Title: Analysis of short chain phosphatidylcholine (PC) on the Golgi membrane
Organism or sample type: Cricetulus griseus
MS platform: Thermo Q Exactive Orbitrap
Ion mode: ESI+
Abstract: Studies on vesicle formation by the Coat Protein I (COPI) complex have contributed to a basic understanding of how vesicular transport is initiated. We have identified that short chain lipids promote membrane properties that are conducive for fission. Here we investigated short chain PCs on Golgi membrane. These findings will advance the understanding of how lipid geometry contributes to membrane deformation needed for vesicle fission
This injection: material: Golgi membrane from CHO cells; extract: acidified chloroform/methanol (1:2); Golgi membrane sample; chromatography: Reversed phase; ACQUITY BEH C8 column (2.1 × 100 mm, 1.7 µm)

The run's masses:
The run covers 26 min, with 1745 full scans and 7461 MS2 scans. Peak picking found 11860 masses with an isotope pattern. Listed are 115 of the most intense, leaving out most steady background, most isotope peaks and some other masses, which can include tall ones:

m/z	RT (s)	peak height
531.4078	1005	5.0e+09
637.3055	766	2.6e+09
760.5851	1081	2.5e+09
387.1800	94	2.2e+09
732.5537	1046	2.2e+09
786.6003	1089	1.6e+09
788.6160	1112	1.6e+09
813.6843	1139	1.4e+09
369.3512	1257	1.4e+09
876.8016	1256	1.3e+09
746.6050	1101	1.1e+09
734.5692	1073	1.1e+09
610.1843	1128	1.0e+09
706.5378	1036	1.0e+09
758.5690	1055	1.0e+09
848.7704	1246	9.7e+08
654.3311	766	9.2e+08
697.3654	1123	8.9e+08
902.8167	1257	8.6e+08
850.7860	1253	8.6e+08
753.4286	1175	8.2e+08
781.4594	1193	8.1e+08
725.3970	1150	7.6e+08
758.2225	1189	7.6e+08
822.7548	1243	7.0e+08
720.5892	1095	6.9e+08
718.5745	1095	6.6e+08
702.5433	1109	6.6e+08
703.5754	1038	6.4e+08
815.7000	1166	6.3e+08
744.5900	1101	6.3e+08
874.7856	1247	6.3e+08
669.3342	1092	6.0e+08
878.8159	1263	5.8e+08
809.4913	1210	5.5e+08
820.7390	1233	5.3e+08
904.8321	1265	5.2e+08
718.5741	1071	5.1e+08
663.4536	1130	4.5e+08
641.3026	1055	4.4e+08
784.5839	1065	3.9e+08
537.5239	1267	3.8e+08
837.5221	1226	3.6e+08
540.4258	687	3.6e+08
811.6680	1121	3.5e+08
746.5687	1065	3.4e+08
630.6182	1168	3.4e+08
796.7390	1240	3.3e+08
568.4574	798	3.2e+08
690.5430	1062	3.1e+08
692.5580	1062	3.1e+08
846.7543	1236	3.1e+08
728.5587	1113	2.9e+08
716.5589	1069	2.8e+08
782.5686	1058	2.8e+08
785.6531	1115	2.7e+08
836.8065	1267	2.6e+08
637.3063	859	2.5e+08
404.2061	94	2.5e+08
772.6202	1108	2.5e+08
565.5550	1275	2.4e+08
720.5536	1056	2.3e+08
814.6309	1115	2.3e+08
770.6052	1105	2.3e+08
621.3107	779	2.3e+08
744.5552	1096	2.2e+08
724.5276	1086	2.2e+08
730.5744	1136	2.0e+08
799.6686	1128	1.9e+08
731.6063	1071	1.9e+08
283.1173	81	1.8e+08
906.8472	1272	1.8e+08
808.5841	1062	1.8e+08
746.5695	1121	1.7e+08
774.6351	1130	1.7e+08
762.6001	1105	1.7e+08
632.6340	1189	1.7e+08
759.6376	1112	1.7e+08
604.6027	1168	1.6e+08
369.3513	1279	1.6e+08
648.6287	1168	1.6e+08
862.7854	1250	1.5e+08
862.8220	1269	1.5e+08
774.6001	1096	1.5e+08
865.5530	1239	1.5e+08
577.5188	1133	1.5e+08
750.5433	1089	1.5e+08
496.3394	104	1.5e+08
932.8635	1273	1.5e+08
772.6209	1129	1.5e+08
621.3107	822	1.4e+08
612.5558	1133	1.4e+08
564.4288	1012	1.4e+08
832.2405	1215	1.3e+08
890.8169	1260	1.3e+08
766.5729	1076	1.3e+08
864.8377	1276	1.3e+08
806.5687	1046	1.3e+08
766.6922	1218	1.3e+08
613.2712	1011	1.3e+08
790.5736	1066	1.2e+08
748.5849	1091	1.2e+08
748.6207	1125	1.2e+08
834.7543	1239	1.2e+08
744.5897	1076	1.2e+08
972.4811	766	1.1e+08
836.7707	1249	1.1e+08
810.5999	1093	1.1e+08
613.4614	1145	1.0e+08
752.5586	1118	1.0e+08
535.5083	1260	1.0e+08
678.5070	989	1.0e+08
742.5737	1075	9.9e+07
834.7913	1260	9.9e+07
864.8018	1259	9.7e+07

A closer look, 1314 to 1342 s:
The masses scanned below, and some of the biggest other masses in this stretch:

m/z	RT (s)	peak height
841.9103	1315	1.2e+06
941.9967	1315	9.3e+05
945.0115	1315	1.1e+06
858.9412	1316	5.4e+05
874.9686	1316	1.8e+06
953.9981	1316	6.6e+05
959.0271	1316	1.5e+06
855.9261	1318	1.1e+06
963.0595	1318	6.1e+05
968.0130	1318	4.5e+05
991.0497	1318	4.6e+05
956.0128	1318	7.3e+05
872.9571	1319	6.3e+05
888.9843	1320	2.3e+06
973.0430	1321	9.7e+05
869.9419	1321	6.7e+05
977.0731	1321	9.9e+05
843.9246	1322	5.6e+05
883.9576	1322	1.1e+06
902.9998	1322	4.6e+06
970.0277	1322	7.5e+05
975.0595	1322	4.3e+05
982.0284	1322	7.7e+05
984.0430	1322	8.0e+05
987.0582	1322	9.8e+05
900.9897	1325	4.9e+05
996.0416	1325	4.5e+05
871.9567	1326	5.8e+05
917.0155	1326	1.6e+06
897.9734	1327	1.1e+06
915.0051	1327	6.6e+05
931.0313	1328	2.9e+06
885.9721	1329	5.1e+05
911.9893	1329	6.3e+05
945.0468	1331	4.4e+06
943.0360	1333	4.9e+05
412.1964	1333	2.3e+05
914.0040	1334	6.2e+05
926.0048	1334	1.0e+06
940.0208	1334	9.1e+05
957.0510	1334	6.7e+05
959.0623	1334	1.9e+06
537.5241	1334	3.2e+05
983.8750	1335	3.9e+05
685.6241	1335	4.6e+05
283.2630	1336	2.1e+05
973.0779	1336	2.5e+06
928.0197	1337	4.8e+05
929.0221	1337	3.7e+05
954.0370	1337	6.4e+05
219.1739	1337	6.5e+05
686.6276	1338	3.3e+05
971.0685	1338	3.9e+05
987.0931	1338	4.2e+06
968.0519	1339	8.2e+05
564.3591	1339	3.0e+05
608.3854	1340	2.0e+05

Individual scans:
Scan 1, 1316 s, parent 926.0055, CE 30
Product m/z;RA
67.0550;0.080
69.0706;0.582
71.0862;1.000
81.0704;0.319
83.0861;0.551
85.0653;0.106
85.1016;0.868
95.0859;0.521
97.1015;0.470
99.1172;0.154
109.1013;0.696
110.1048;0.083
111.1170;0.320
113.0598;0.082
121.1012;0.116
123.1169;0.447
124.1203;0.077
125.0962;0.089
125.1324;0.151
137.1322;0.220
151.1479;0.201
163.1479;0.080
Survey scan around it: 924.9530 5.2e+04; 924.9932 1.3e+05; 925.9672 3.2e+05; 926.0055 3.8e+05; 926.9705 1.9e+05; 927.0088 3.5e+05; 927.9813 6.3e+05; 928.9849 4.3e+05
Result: Fragments with one fitting formula: 163.1479 C12H19+, 151.1479 C11H19+, 137.1322 C10H17+, 125.1324 C9H17+, 125.0962 C8H13O+, 121.1012 C9H13+, 113.0598 C6H9O2+, 111.1170 C8H15+, 109.1013 C8H13+, 99.1172 C7H15+, 97.1015 C7H13+, 95.0859 C7H11+, 85.1016 C6H13+, 85.0653 C5H9O+, 83.0861 C6H11+, 81.0704 C6H9+, 71.0862 C5H11+, 69.0706 C5H9+, 67.0550 C5H7+.

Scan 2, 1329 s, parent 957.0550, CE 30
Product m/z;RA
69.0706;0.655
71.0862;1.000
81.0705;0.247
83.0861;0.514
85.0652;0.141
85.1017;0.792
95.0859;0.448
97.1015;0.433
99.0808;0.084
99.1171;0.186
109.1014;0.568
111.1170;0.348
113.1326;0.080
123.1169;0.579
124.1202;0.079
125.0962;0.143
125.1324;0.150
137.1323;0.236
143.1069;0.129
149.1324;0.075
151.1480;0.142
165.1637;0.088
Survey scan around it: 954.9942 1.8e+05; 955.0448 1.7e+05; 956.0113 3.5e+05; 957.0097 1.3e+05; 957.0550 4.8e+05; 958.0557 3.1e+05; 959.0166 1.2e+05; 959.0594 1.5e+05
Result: Fragments with one fitting formula: 165.1637 C12H21+, 151.1480 C11H19+, 149.1324 C11H17+, 143.1069 C8H15O2+, 137.1323 C10H17+, 125.1324 C9H17+, 125.0962 C8H13O+, 113.1326 C8H17+, 111.1170 C8H15+, 109.1014 C8H13+, 99.1171 C7H15+, 99.0808 C6H11O+, 97.1015 C7H13+, 95.0859 C7H11+, 85.1017 C6H13+, 85.0652 C5H9O+, 83.0861 C6H11+, 81.0705 C6H9+, 71.0862 C5H11+, 69.0706 C5H9+.

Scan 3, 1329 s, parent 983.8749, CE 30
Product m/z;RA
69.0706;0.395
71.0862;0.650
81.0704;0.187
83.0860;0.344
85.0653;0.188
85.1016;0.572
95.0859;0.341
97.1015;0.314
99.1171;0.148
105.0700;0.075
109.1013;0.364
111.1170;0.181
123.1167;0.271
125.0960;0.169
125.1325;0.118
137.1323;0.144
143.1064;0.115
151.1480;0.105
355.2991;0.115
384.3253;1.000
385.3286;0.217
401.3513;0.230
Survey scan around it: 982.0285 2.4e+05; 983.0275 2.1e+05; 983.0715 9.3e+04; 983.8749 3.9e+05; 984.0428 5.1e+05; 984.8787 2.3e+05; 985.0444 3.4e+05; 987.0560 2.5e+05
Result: Fragments with one fitting formula: 151.1480 C11H19+, 137.1323 C10H17+, 125.1325 C9H17+, 125.0960 C8H13O+, 111.1170 C8H15+, 109.1013 C8H13+, 105.0700 C8H9+, 99.1171 C7H15+, 97.1015 C7H13+, 95.0859 C7H11+, 85.1016 C6H13+, 85.0653 C5H9O+, 83.0860 C6H11+, 81.0704 C6H9+, 71.0862 C5H11+, 69.0706 C5H9+. The spectrum may be mixed.

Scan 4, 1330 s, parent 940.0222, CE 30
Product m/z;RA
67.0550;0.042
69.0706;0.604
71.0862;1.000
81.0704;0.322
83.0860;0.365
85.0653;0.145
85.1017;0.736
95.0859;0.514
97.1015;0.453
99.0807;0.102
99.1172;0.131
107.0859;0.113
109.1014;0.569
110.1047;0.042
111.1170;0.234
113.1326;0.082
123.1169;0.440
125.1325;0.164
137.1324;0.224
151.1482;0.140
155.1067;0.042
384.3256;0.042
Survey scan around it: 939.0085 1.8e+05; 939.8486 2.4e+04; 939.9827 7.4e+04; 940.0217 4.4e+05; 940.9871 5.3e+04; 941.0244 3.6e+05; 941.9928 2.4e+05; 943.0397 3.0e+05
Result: Fragments with one fitting formula: 151.1482 C11H19+, 137.1324 C10H17+, 125.1325 C9H17+, 113.1326 C8H17+, 111.1170 C8H15+, 109.1014 C8H13+, 107.0859 C8H11+, 99.1172 C7H15+, 99.0807 C6H11O+, 97.1015 C7H13+, 95.0859 C7H11+, 85.1017 C6H13+, 85.0653 C5H9O+, 83.0860 C6H11+, 81.0704 C6H9+, 71.0862 C5H11+, 69.0706 C5H9+.

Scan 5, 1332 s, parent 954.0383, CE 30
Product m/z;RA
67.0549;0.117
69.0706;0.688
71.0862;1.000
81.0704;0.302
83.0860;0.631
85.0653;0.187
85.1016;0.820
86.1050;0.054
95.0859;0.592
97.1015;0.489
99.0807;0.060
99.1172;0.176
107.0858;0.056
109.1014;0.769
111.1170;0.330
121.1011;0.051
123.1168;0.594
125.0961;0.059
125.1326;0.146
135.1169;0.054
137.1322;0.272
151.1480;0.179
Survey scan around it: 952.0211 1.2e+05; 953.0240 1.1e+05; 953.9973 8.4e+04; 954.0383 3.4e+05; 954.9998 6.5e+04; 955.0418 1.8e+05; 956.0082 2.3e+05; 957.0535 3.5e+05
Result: Fragments with one fitting formula: 151.1480 C11H19+, 137.1322 C10H17+, 135.1169 C10H15+, 125.1326 C9H17+, 125.0961 C8H13O+, 121.1011 C9H13+, 111.1170 C8H15+, 109.1014 C8H13+, 107.0858 C8H11+, 99.1172 C7H15+, 99.0807 C6H11O+, 97.1015 C7H13+, 95.0859 C7H11+, 85.1016 C6H13+, 85.0653 C5H9O+, 83.0860 C6H11+, 81.0704 C6H9+, 71.0862 C5H11+, 69.0706 C5H9+, 67.0549 C5H7+.

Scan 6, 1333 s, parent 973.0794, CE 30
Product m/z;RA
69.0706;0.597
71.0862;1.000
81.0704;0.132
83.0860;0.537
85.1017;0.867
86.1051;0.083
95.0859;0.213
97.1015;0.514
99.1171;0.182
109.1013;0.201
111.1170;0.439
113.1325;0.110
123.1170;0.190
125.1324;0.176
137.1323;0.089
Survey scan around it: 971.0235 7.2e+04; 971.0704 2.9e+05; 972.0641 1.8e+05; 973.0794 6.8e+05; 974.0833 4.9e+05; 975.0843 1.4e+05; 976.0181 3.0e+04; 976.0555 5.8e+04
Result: Fragments with one fitting formula: 137.1323 C10H17+, 125.1324 C9H17+, 113.1325 C8H17+, 111.1170 C8H15+, 109.1013 C8H13+, 99.1171 C7H15+, 97.1015 C7H13+, 95.0859 C7H11+, 85.1017 C6H13+, 83.0860 C6H11+, 81.0704 C6H9+, 71.0862 C5H11+, 69.0706 C5H9+.

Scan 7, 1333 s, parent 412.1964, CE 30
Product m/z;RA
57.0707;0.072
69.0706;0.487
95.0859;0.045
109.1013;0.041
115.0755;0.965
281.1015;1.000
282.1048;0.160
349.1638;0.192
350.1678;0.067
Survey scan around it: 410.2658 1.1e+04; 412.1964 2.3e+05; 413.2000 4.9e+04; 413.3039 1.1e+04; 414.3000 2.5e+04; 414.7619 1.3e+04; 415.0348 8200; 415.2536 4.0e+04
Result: Ion C20H30NO8+, likely [M+NH4]+ of C20H26O8; structure open.
Peaks: 57.0707 = C4H9+; 69.0706 = C5H9+; 95.0859 = C7H11+; 109.1013 = C8H13+; 115.0755 = C6H11O2+; 281.1015 = C14H17O6+

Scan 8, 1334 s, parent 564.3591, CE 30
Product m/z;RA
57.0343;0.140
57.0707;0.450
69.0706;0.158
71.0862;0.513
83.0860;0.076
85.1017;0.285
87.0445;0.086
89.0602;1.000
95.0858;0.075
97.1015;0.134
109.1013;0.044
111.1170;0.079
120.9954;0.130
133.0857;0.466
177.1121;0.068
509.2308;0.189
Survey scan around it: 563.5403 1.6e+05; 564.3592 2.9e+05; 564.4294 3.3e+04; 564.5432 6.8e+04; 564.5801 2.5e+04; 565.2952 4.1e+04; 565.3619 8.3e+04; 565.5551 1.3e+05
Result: Tentatively dodecaethylene glycol, OCCOCCOCCOCCOCCOCCOCCOCCOCCOCCOCCOCCO or a related isomer (C24H50O13, [M+NH4]+).
Peaks: 57.0343 = C3H5O+; 57.0707 = C4H9+; 69.0706 = C5H9+; 71.0862 = C5H11+; 83.0860 = C6H11+; 85.1017 = C6H13+; 87.0445 = C4H7O2+; 89.0602 = C4H9O2+; 95.0858 = C7H11+; 97.1015 = C7H13+; 109.1013 = C8H13+; 111.1170 = C8H15+; 133.0857 = C6H13O3+; 177.1121 = C8H17O4+
Ranked candidates for C24H50O13 [M+NH4]+: dodecaethylene glycol, OCCOCCOCCOCCOCCOCCOCCOCCOCCOCCOCCOCCO (44%); other (56%)

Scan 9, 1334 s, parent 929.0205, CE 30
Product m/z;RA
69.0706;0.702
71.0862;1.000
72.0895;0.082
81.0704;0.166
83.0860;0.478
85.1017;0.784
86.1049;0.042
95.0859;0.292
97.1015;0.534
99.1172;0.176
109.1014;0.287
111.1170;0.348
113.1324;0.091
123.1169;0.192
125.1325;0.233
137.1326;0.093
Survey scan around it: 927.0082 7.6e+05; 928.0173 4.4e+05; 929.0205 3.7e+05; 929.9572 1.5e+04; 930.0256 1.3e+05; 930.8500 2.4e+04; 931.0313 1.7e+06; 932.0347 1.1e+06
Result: Fragments with one fitting formula: 137.1326 C10H17+, 125.1325 C9H17+, 113.1324 C8H17+, 111.1170 C8H15+, 109.1014 C8H13+, 99.1172 C7H15+, 97.1015 C7H13+, 95.0859 C7H11+, 85.1017 C6H13+, 83.0860 C6H11+, 81.0704 C6H9+, 71.0862 C5H11+, 69.0706 C5H9+.

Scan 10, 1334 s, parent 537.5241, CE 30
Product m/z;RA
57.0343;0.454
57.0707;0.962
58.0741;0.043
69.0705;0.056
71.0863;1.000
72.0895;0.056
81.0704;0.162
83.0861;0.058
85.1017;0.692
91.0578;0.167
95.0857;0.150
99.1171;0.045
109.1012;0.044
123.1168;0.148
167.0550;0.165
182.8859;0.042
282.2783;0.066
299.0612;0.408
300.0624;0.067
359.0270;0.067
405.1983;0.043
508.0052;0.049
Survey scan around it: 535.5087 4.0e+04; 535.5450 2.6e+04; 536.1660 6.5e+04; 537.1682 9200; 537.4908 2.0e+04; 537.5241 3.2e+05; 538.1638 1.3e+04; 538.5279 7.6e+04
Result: Best ion formula, uncertain: C35H69O3+.
Peaks: 57.0343 = C3H5O+; 57.0707 = C4H9+; 69.0705 = C5H9+; 71.0863 = C5H11+; 81.0704 = C6H9+; 83.0861 = C6H11+; 85.1017 = C6H13+; 95.0857 = C7H11+; 99.1171 = C7H15+; 109.1012 = C8H13+

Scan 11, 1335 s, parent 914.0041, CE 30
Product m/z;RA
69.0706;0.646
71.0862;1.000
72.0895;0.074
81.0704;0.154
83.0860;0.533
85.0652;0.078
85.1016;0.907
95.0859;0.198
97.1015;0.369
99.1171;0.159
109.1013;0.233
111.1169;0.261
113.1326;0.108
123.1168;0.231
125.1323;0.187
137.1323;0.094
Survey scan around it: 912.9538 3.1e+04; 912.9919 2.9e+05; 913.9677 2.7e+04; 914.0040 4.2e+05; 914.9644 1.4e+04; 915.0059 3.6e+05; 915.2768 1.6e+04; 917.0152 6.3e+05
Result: Fragments with one fitting formula: 137.1323 C10H17+, 125.1323 C9H17+, 113.1326 C8H17+, 111.1169 C8H15+, 109.1013 C8H13+, 99.1171 C7H15+, 97.1015 C7H13+, 95.0859 C7H11+, 85.1016 C6H13+, 85.0652 C5H9O+, 83.0860 C6H11+, 81.0704 C6H9+, 71.0862 C5H11+, 69.0706 C5H9+.

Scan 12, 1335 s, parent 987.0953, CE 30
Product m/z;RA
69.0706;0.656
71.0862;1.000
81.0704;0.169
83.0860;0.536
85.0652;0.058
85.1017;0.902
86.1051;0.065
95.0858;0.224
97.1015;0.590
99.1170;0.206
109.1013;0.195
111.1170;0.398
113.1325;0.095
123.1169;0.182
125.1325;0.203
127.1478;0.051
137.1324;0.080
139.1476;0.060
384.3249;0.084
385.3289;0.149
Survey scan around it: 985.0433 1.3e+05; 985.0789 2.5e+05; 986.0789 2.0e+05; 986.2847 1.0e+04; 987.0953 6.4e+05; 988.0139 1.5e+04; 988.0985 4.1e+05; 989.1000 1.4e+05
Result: Fragments with one fitting formula: 137.1324 C10H17+, 127.1478 C9H19+, 125.1325 C9H17+, 113.1325 C8H17+, 111.1170 C8H15+, 109.1013 C8H13+, 99.1170 C7H15+, 97.1015 C7H13+, 95.0858 C7H11+, 85.1017 C6H13+, 85.0652 C5H9O+, 83.0860 C6H11+, 81.0704 C6H9+, 71.0862 C5H11+, 69.0706 C5H9+.

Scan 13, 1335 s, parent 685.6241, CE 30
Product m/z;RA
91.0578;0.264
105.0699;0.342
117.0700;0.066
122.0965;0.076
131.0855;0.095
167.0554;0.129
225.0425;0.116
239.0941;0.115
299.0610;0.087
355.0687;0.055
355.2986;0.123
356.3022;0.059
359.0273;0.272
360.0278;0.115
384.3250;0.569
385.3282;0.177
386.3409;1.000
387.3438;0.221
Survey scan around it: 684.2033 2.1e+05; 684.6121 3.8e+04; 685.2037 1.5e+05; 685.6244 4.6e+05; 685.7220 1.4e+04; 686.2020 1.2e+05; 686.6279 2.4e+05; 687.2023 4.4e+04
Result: Fragments with one fitting formula: 131.0855 C10H11+, 122.0965 C8H12N+, 117.0700 C9H9+, 105.0699 C8H9+. Formula candidates: C42H86O4P+ 0.14.

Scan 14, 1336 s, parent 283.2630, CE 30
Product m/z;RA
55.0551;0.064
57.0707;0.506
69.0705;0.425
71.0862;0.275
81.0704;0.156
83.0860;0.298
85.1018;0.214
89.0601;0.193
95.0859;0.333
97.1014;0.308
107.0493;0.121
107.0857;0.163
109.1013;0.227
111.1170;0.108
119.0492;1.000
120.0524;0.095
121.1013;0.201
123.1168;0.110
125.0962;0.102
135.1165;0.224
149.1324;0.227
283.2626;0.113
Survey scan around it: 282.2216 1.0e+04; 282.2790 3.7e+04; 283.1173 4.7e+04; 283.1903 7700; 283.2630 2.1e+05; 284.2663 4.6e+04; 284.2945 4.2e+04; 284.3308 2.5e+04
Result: The ion is C18H35O2+.
Peaks: 55.0551 = C4H7+; 57.0707 = C4H9+; 69.0705 = C5H9+; 71.0862 = C5H11+; 81.0704 = C6H9+; 83.0860 = C6H11+; 85.1018 = C6H13+; 95.0859 = C7H11+; 97.1014 = C7H13+; 107.0857 = C8H11+; 109.1013 = C8H13+; 111.1170 = C8H15+; 121.1013 = C9H13+; 125.0962 = C8H13O+; 135.1165 = C10H15+; 149.1324 = C11H17+; 283.2626 = precursor

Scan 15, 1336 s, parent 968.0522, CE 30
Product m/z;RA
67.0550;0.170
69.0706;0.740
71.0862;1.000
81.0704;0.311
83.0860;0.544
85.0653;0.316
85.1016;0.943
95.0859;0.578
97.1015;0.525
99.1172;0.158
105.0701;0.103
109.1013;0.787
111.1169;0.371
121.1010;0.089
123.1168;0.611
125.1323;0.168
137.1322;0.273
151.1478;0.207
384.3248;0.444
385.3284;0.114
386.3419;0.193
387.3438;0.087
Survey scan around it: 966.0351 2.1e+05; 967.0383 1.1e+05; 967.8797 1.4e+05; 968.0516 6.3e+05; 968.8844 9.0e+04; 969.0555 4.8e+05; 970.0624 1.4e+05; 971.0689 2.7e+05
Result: Fragments with one fitting formula: 137.1322 C10H17+, 125.1323 C9H17+, 121.1010 C9H13+, 111.1169 C8H15+, 109.1013 C8H13+, 105.0701 C8H9+, 99.1172 C7H15+, 97.1015 C7H13+, 95.0859 C7H11+, 85.1016 C6H13+, 85.0653 C5H9O+, 83.0860 C6H11+, 81.0704 C6H9+, 71.0862 C5H11+, 69.0706 C5H9+, 67.0550 C5H7+.

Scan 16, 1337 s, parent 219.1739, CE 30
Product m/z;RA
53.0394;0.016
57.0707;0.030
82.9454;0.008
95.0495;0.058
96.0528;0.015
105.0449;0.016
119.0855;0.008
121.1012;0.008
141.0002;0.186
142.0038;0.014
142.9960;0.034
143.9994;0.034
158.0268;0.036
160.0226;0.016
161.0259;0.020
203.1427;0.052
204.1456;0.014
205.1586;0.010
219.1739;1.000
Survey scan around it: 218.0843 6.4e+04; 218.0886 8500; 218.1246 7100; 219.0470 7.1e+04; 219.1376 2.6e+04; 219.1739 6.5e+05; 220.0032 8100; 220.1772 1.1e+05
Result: Best ion formula, uncertain: C15H23O+.

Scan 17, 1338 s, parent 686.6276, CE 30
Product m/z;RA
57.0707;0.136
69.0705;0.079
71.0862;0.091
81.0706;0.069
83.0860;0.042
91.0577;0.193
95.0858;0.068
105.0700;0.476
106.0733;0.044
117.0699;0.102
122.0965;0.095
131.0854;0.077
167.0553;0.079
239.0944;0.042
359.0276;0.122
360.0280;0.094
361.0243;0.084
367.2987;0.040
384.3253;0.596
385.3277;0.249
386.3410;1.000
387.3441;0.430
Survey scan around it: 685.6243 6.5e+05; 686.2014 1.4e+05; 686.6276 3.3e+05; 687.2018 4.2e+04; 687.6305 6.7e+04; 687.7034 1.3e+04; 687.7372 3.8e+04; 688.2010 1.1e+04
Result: Fragments with one fitting formula: 131.0854 C10H11+, 122.0965 C8H12N+, 117.0699 C9H9+, 105.0700 C8H9+, 95.0858 C7H11+, 81.0706 C6H9+, 71.0862 C5H11+, 69.0705 C5H9+. Formula candidates: C41H84NO6+ 0.27.

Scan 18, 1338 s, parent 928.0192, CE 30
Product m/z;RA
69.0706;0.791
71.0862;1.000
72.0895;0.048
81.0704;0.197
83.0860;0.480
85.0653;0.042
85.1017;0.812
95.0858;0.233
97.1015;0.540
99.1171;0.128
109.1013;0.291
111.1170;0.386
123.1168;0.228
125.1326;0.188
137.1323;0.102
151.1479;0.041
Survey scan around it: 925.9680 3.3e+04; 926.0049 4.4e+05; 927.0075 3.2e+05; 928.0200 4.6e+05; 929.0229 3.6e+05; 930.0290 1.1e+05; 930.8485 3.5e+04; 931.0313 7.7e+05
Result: Fragments with one fitting formula: 137.1323 C10H17+, 125.1326 C9H17+, 111.1170 C8H15+, 109.1013 C8H13+, 99.1171 C7H15+, 97.1015 C7H13+, 95.0858 C7H11+, 85.1017 C6H13+, 83.0860 C6H11+, 81.0704 C6H9+, 71.0862 C5H11+, 69.0706 C5H9+.

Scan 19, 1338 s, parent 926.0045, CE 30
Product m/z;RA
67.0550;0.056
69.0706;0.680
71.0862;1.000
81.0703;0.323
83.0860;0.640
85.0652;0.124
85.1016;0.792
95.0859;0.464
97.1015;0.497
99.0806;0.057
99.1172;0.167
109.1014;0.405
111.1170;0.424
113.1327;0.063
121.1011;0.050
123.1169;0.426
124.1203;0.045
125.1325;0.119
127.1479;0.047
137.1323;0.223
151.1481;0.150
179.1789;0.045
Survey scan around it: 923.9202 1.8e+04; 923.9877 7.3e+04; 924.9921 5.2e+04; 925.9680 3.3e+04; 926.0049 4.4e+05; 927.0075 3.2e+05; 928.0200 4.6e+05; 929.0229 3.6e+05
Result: Fragments with one fitting formula: 151.1481 C11H19+, 137.1323 C10H17+, 125.1325 C9H17+, 121.1011 C9H13+, 113.1327 C8H17+, 111.1170 C8H15+, 109.1014 C8H13+, 99.1172 C7H15+, 99.0806 C6H11O+, 97.1015 C7H13+, 95.0859 C7H11+, 85.1016 C6H13+, 85.0652 C5H9O+, 83.0860 C6H11+, 81.0703 C6H9+, 71.0862 C5H11+, 69.0706 C5H9+, 67.0550 C5H7+.

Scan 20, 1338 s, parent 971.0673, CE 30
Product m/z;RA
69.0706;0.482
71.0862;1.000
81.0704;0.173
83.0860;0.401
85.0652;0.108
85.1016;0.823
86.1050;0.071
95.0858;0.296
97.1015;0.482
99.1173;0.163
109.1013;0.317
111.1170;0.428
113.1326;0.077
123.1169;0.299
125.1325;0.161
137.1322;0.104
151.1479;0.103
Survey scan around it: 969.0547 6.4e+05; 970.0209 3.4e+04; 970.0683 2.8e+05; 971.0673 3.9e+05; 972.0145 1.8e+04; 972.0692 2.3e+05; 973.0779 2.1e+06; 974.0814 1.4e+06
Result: Fragments with one fitting formula: 151.1479 C11H19+, 137.1322 C10H17+, 125.1325 C9H17+, 113.1326 C8H17+, 111.1170 C8H15+, 109.1013 C8H13+, 99.1173 C7H15+, 97.1015 C7H13+, 95.0858 C7H11+, 85.1016 C6H13+, 85.0652 C5H9O+, 83.0860 C6H11+, 81.0704 C6H9+, 71.0862 C5H11+, 69.0706 C5H9+.

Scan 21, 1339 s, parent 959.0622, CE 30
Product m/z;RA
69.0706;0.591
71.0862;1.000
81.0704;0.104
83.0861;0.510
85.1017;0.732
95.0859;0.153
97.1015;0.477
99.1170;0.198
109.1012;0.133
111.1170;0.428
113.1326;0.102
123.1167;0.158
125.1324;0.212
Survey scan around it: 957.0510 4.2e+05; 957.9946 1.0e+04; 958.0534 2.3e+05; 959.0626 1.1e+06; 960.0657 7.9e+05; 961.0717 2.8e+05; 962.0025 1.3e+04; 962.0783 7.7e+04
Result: Fragments with one fitting formula: 125.1324 C9H17+, 113.1326 C8H17+, 111.1170 C8H15+, 109.1012 C8H13+, 99.1170 C7H15+, 97.1015 C7H13+, 95.0859 C7H11+, 85.1017 C6H13+, 83.0861 C6H11+, 81.0704 C6H9+, 71.0862 C5H11+, 69.0706 C5H9+.

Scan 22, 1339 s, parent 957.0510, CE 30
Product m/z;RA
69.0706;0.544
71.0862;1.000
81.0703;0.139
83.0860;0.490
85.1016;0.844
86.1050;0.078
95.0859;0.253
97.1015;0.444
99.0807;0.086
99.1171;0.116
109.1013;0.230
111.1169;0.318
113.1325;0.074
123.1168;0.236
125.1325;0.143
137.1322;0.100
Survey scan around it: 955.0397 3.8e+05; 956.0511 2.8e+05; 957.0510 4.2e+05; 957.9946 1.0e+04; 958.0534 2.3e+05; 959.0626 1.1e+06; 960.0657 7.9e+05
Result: Fragments with one fitting formula: 137.1322 C10H17+, 125.1325 C9H17+, 113.1325 C8H17+, 111.1169 C8H15+, 109.1013 C8H13+, 99.1171 C7H15+, 99.0807 C6H11O+, 97.1015 C7H13+, 95.0859 C7H11+, 85.1016 C6H13+, 83.0860 C6H11+, 81.0703 C6H9+, 71.0862 C5H11+, 69.0706 C5H9+.

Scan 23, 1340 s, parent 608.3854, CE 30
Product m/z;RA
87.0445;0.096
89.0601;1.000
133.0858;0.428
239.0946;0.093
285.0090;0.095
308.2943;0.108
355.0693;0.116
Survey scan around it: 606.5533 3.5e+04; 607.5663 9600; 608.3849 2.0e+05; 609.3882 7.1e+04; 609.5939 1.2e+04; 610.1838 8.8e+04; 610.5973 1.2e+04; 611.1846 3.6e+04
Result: HO-PEG13-OH, OCCOCCOCCOCCOCCOCCOCCOCCOCCOCCOCCOCCOCCO; C26H54O14, [M+NH4]+. No standard was run.
Peaks: 87.0445 = C4H7O2+; 89.0601 = C4H9O2+ (piece *CCOCCO); 133.0858 = C6H13O3+ (piece *CCOCCOCCO); 308.2943 = C20H38NO+
Ranked candidates for C26H54O14 [M+NH4]+: HO-PEG13-OH, OCCOCCOCCOCCOCCOCCOCCOCCOCCOCCOCCOCCOCCO (92%); other (8%)

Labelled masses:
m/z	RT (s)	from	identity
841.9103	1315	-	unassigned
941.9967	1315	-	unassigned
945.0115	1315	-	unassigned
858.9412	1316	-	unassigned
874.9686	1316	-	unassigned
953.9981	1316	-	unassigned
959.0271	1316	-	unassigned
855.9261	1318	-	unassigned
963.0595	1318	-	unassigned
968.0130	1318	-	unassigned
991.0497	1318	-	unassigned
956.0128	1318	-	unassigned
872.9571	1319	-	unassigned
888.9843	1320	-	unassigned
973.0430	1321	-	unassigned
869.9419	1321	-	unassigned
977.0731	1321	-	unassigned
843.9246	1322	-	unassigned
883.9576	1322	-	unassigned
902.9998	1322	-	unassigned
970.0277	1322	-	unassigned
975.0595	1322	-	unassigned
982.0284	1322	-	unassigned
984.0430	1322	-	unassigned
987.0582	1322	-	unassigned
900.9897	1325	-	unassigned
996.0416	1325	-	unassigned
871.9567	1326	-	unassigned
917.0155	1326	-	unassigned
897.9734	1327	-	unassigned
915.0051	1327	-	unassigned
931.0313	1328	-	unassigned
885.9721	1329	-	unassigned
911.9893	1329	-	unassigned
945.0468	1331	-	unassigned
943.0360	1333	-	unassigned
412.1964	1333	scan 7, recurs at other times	probably C20H26O8 [M+NH4]+ (perhaps background, or a peak's tail)
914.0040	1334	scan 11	unassigned
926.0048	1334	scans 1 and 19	unassigned
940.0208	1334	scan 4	unassigned
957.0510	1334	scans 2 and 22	unassigned
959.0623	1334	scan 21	unassigned
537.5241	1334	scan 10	tentatively C35H69O3+
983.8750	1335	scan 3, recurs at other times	unassigned (perhaps background, or a peak's tail)
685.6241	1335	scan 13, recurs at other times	unassigned (perhaps background, or a peak's tail)
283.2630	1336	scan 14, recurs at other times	C18H35O2+ (perhaps background, or a peak's tail)
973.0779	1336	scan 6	unassigned
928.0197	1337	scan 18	unassigned
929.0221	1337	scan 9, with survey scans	probably an isotope peak of 928.0197
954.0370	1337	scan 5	unassigned
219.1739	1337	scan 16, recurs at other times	tentatively C15H23O+ (perhaps background, or a peak's tail)
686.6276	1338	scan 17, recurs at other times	unassigned (perhaps background, or a peak's tail)
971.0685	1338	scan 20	unassigned
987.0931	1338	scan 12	unassigned
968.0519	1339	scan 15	unassigned
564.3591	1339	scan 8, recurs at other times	tentatively dodecaethylene glycol or an isomer, C24H50O13 [M+NH4]+, usually a lab contaminant (perhaps background, or a peak's tail)
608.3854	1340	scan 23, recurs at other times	HO-PEG13-OH, C26H54O14 [M+NH4]+, usually a lab contaminant (perhaps background, or a peak's tail)